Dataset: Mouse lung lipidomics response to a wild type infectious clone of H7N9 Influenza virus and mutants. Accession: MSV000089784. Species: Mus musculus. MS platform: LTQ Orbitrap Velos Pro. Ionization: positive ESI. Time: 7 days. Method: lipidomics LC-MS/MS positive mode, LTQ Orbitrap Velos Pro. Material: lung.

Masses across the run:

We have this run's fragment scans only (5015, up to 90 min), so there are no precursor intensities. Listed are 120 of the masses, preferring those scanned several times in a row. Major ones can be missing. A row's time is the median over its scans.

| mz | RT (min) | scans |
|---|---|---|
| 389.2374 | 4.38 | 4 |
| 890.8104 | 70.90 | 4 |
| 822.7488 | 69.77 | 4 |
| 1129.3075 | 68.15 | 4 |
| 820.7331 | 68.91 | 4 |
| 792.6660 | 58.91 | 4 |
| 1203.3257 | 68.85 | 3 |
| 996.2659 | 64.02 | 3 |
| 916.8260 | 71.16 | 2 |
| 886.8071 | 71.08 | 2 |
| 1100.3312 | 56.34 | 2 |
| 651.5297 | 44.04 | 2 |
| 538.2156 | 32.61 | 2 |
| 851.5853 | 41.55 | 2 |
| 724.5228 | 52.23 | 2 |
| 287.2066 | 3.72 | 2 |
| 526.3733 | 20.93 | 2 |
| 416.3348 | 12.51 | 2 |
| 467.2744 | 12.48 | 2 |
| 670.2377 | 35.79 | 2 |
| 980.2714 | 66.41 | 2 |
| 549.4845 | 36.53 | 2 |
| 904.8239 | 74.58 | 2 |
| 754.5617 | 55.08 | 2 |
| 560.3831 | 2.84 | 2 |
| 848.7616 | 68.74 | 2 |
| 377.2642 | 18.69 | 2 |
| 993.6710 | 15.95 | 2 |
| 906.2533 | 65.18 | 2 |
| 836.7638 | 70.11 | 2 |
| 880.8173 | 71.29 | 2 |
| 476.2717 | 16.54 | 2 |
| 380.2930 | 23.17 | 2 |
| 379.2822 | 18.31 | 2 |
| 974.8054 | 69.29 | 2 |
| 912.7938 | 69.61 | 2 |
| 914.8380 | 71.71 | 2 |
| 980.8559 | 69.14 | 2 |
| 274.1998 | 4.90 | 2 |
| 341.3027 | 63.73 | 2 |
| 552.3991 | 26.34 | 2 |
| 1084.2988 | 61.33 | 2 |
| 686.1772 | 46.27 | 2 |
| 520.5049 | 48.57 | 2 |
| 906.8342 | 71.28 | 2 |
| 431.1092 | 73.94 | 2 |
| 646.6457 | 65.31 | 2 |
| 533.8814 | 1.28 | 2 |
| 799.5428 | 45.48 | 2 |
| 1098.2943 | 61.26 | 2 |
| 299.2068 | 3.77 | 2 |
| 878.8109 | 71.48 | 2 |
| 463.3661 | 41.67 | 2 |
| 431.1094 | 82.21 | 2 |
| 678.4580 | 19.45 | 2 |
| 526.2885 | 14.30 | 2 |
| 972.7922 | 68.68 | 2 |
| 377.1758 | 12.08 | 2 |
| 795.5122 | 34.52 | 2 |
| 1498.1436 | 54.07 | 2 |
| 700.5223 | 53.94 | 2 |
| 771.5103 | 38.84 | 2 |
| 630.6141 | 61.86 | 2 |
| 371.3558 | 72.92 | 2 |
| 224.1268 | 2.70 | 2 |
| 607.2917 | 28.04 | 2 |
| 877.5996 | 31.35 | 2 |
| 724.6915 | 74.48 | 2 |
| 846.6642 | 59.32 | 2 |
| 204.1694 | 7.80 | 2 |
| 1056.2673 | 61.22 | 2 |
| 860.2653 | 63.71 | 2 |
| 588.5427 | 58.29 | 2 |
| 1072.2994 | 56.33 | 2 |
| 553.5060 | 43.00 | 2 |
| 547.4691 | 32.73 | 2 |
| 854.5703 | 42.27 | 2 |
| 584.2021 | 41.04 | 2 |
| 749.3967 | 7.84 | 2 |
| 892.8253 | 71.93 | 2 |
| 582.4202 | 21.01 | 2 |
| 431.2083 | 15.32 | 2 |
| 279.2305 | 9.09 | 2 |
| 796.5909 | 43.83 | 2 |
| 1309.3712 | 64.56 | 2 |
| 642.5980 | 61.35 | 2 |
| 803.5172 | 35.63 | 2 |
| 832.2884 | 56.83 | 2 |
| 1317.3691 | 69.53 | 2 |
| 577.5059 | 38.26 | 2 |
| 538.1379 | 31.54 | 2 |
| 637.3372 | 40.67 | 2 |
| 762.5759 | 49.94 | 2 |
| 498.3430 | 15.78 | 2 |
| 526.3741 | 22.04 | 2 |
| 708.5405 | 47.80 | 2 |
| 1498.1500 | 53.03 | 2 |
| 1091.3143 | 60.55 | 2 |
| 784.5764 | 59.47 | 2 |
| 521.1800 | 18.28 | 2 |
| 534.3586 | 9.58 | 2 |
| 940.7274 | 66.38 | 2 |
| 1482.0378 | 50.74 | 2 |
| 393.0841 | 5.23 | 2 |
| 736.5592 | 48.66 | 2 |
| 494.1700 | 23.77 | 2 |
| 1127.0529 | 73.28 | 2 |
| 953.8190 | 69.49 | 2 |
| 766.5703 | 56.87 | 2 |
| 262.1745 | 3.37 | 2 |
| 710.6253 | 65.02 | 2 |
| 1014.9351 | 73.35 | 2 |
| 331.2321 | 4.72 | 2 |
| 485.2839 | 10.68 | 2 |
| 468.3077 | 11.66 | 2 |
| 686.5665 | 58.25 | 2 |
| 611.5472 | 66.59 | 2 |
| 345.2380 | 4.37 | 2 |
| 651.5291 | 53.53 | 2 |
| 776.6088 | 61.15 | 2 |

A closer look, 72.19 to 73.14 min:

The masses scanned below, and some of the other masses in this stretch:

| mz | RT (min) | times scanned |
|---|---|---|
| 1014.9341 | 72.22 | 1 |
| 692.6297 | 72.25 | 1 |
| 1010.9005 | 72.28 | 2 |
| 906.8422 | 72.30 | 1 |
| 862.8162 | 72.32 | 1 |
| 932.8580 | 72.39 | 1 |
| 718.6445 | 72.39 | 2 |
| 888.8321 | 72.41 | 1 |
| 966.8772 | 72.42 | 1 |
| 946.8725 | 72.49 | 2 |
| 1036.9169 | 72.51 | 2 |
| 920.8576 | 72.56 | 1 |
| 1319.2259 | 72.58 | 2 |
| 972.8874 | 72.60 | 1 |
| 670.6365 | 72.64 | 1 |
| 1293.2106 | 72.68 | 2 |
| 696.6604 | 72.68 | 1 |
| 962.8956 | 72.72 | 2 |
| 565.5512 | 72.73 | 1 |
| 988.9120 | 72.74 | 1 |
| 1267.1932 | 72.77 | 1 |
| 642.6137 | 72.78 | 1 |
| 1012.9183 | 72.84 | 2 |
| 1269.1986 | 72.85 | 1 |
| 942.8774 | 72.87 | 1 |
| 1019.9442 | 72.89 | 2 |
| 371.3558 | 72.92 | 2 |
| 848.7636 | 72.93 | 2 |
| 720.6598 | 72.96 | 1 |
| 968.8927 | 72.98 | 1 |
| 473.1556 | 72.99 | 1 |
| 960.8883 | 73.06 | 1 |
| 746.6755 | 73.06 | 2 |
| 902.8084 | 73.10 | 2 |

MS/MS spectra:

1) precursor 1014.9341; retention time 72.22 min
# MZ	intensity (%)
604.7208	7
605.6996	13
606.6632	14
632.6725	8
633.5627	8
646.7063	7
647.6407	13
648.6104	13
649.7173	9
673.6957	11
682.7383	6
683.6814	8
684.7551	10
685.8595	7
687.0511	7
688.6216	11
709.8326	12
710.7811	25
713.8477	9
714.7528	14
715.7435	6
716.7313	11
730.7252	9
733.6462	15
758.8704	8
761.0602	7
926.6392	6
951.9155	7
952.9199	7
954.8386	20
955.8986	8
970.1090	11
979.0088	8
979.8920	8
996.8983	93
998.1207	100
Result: Tentative composition C65H124NO6+.

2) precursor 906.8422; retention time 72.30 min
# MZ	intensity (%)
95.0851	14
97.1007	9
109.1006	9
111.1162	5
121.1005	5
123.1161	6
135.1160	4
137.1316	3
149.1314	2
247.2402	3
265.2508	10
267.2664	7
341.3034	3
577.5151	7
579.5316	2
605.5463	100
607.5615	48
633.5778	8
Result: [M+NH4]+ of TG 54:1, C57H108O6 (rule-based lipid annotation).
Annotated peaks: 95.0851 C7H11+ | 97.1007 C7H13+ | 109.1006 C8H13+ | 111.1162 C8H15+ | 121.1005 C9H13+ | 123.1161 C9H15+ | 135.1160 C10H15+ | 265.2508 C18H33O+ | 267.2664 C18H35O+ | 577.5151 C37H69O4+ | 605.5463 C39H73O4+ | 607.5615 C39H75O4+ | 633.5778 C41H77O4+

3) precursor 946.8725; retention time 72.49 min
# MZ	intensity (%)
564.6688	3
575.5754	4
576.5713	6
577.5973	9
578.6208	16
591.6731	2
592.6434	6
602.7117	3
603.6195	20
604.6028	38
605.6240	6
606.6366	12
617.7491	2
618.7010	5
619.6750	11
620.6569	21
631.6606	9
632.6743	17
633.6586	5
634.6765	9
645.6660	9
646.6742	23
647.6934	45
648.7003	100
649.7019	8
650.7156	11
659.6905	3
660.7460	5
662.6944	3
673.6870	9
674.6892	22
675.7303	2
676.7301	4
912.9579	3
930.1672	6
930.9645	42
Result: Ion formula C60H116NO6+; adduct and structure open. Confidence 0.94.
Annotated peaks: 578.6208 C39H80NO+ | 648.7003 C44H90NO+ | 650.7156 C44H92NO+ | 676.7301 C46H94NO+

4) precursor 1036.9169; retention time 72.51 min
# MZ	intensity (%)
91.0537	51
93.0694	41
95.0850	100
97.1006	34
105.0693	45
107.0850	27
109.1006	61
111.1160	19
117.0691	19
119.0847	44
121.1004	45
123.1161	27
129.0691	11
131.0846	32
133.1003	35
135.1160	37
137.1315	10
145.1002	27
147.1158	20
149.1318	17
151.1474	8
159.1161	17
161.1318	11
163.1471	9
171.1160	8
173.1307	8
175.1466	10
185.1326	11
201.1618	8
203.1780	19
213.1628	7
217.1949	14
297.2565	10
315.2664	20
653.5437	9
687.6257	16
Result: Tentative composition C67H122NO6+.
Annotated peaks: 91.0537 C7H7+ | 93.0694 C7H9+ | 95.0850 C7H11+ | 97.1006 C7H13+ | 105.0693 C8H9+ | 107.0850 C8H11+ | 109.1006 C8H13+ | 111.1160 C8H15+ | 117.0691 C9H9+ | 119.0847 C9H11+ | 121.1004 C9H13+ | 123.1161 C9H15+ | 129.0691 C10H9+ | 131.0846 C10H11+ | 133.1003 C10H13+ | 135.1160 C10H15+ | 137.1315 C10H17+ | 145.1002 C11H13+ | 147.1158 C11H15+ | 149.1318 C11H17+ | 151.1474 C11H19+ | 159.1161 C12H15+ | 161.1318 C12H17+ | 163.1471 C12H19+ | 171.1160 C13H15+ | 173.1307 C13H17+ | 175.1466 C13H19+ | 185.1326 C14H17+ | 201.1618 C15H21+ | 203.1780 C15H23+ | 213.1628 C16H21+ | 217.1949 C16H25+ | 297.2565 C22H33+ | 315.2664 C22H35O+ | 687.6257 C45H83O4+

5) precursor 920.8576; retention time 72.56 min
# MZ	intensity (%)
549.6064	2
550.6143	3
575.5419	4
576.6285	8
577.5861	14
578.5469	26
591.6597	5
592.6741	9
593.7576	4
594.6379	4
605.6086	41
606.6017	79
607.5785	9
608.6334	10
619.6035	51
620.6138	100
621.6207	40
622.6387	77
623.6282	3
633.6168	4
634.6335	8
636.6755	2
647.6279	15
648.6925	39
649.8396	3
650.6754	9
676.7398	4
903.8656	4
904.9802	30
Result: Tentative composition C58H114NO6+.

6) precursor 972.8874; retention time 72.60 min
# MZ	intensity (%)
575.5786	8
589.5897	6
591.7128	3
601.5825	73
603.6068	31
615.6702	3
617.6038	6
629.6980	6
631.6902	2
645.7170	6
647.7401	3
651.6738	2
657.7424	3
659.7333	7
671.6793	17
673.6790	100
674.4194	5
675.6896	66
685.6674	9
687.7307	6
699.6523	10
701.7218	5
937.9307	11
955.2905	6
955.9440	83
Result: Ion formula C62H118NO6+; adduct and structure open. This scan alone may not settle the call.

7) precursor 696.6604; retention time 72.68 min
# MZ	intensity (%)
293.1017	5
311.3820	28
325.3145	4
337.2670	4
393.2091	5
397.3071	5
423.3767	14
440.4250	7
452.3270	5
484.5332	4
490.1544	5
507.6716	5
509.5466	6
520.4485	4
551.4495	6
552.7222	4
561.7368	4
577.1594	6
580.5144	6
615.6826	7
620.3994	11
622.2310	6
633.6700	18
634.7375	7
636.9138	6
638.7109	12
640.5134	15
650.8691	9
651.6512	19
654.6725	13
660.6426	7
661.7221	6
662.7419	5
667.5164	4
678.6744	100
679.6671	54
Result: Tentative composition C47H86NO2+.

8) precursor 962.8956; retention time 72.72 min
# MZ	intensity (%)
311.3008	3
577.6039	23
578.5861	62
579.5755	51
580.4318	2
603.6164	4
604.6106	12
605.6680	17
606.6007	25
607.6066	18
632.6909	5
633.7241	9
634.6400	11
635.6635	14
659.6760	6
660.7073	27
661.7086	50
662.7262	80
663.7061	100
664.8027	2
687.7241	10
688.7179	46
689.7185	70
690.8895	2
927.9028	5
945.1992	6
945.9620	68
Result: Ion formula C61H118NO6+; adduct and structure open. The selected precursor is its M+2 isotope peak.

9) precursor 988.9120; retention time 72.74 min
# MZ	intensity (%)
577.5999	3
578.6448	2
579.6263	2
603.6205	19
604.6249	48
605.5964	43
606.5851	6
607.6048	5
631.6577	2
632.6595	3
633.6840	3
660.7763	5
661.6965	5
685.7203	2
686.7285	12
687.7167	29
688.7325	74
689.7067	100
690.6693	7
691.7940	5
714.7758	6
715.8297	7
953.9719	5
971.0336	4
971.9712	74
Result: Tentative composition C63H120NO6+. The selected precursor is its M+2 isotope peak.

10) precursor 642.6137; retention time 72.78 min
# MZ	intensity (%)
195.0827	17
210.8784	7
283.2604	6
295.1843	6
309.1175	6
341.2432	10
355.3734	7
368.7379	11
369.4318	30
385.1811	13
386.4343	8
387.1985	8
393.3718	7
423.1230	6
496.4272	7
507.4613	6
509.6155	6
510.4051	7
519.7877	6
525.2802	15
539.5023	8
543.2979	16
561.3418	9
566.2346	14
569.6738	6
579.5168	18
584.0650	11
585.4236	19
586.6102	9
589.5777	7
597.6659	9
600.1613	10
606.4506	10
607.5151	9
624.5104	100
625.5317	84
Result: Tentative composition C43H80NO2+.

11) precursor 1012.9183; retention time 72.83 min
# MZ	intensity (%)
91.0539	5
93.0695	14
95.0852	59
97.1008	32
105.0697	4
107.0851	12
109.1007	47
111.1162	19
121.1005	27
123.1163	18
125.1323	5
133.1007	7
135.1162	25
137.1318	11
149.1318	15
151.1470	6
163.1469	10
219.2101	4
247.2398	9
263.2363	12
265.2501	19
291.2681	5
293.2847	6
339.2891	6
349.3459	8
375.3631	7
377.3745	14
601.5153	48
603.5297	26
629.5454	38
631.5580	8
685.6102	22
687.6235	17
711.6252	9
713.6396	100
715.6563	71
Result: triacylglycerol; TG 62:4; C65H118O6; [M+NH4]+. Sum composition; the individual chains are not resolved.
Annotated peaks: 91.0539 C7H7+ | 93.0695 C7H9+ | 95.0852 C7H11+ | 97.1008 C7H13+ | 105.0697 C8H9+ | 107.0851 C8H11+ | 109.1007 C8H13+ | 111.1162 C8H15+ | 121.1005 C9H13+ | 123.1163 C9H15+ | 125.1323 C9H17+ | 133.1007 C10H13+ | 135.1162 C10H15+ | 137.1318 C10H17+ | 149.1318 C11H17+ | 151.1470 C11H19+ | 163.1469 C12H19+ | 219.2101 C16H27+ | 247.2398 C18H31+ | 263.2363 C18H31O+ | 265.2501 C18H33O+ | 291.2681 C20H35O+ | 339.2891 C21H39O3+ | 349.3459 C24H45O+ | 377.3745 C26H49O+ | 601.5153 C39H69O4+ | 603.5297 C39H71O4+ | 629.5454 C41H73O4+ | 685.6102 C45H81O4+ | 687.6235 C45H83O4+ | 711.6252 C47H83O4+ | 713.6396 C47H85O4+ | 715.6563 C47H87O4+

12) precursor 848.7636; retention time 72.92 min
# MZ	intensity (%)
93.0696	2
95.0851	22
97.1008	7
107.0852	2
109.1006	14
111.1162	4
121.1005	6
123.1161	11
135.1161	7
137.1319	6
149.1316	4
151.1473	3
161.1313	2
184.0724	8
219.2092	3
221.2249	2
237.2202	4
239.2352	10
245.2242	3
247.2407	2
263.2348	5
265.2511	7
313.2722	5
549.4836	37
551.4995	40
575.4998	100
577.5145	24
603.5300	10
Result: Lipid: TG 50:2 (C53H98O6, [M+NH4]+). Only the total of carbons and double bonds is known.
Annotated peaks: 95.0851 C7H11+ | 97.1008 C7H13+ | 109.1006 C8H13+ | 111.1162 C8H15+ | 121.1005 C9H13+ | 123.1161 C9H15+ | 135.1161 C10H15+ | 137.1319 C10H17+ | 237.2202 C16H29O+ | 239.2352 C16H31O+ | 263.2348 C18H31O+ | 265.2511 C18H33O+ | 313.2722 C19H37O3+ | 549.4836 C35H65O4+ | 551.4995 C35H67O4+ | 575.4998 C37H67O4+ | 577.5145 C37H69O4+ | 603.5300 C39H71O4+

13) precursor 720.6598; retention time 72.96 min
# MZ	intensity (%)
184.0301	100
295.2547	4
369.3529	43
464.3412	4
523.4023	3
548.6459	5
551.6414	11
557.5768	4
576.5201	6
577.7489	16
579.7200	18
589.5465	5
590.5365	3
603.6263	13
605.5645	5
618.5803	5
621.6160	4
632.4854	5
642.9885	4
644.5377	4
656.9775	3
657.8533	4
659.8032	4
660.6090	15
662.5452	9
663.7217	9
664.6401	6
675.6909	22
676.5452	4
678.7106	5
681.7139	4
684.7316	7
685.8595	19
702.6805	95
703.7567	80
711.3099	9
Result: Tentative composition C49H86NO2+.

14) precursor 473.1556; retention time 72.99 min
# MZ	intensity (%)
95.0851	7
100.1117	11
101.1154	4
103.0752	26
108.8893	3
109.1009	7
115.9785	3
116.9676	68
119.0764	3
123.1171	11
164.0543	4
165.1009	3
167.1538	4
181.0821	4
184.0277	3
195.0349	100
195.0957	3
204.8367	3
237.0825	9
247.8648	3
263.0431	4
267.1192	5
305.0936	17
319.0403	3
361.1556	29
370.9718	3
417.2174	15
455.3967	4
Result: Low-mass fragments fit 109.1009 C8H13+, 103.0752 C5H11O2+, 100.1117 C6H14N+, 95.0851 C7H11+.

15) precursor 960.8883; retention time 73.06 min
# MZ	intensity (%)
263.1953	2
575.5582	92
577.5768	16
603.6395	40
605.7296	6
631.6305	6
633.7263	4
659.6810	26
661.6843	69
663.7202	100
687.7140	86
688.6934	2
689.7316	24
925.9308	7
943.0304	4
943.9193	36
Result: Ion formula C61H118NO6+; adduct and structure open. Confidence 0.94.
Annotated peaks: 603.6395 C42H83O+ | 661.6843 C45H89O2+

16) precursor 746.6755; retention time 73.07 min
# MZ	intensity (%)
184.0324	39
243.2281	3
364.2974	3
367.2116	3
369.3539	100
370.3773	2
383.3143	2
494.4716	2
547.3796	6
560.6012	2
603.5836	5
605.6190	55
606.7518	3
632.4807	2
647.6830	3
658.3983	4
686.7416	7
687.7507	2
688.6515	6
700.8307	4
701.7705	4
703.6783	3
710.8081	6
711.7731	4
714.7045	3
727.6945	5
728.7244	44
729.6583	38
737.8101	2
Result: Tentative composition C51H88NO2+.

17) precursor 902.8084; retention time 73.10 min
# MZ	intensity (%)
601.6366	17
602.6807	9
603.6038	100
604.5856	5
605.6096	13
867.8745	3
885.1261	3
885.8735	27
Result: Tentative composition C57H108NO6+.
Annotated peaks: 603.6038 C41H79O2+

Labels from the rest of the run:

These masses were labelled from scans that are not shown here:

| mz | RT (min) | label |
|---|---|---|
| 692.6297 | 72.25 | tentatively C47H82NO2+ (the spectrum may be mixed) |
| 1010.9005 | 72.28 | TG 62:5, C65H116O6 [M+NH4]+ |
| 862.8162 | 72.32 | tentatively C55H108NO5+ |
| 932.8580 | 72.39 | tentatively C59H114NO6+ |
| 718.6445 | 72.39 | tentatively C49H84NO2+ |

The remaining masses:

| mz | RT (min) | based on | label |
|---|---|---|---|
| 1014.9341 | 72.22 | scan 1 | tentatively C65H124NO6+ |
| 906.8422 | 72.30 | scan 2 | TG 54:1, C57H108O6 [M+NH4]+ |
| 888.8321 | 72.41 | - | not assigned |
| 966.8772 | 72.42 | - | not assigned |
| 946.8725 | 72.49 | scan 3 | C60H116NO6+ |
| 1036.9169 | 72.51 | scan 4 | tentatively C67H122NO6+ |
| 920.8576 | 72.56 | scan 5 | tentatively C58H114NO6+ |
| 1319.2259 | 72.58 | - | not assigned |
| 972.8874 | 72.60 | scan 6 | probably C62H118NO6+ |
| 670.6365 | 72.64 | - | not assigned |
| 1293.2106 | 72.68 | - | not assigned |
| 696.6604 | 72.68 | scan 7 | tentatively C47H86NO2+ |
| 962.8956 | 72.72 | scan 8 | perhaps an isotope peak of C61H118NO6+ |
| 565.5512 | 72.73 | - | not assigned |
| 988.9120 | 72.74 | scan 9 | perhaps an isotope peak of C63H120NO6+ |
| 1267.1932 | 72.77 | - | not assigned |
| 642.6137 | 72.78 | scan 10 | tentatively C43H80NO2+ |
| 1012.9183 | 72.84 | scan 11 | TG 62:4, C65H118O6 [M+NH4]+ |
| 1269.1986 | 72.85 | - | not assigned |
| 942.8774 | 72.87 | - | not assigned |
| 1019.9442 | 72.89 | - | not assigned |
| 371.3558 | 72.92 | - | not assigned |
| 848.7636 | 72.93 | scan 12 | TG 50:2, C53H98O6 [M+NH4]+ |
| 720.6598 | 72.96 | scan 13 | tentatively C49H86NO2+ |
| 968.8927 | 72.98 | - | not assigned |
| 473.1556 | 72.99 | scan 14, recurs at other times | not assigned (perhaps background, or a peak's tail) |
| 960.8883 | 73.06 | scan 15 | C61H118NO6+ |
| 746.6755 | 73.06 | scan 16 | tentatively C51H88NO2+ |
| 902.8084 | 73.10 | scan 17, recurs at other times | tentatively C57H108NO6+ (perhaps background, or a peak's tail) |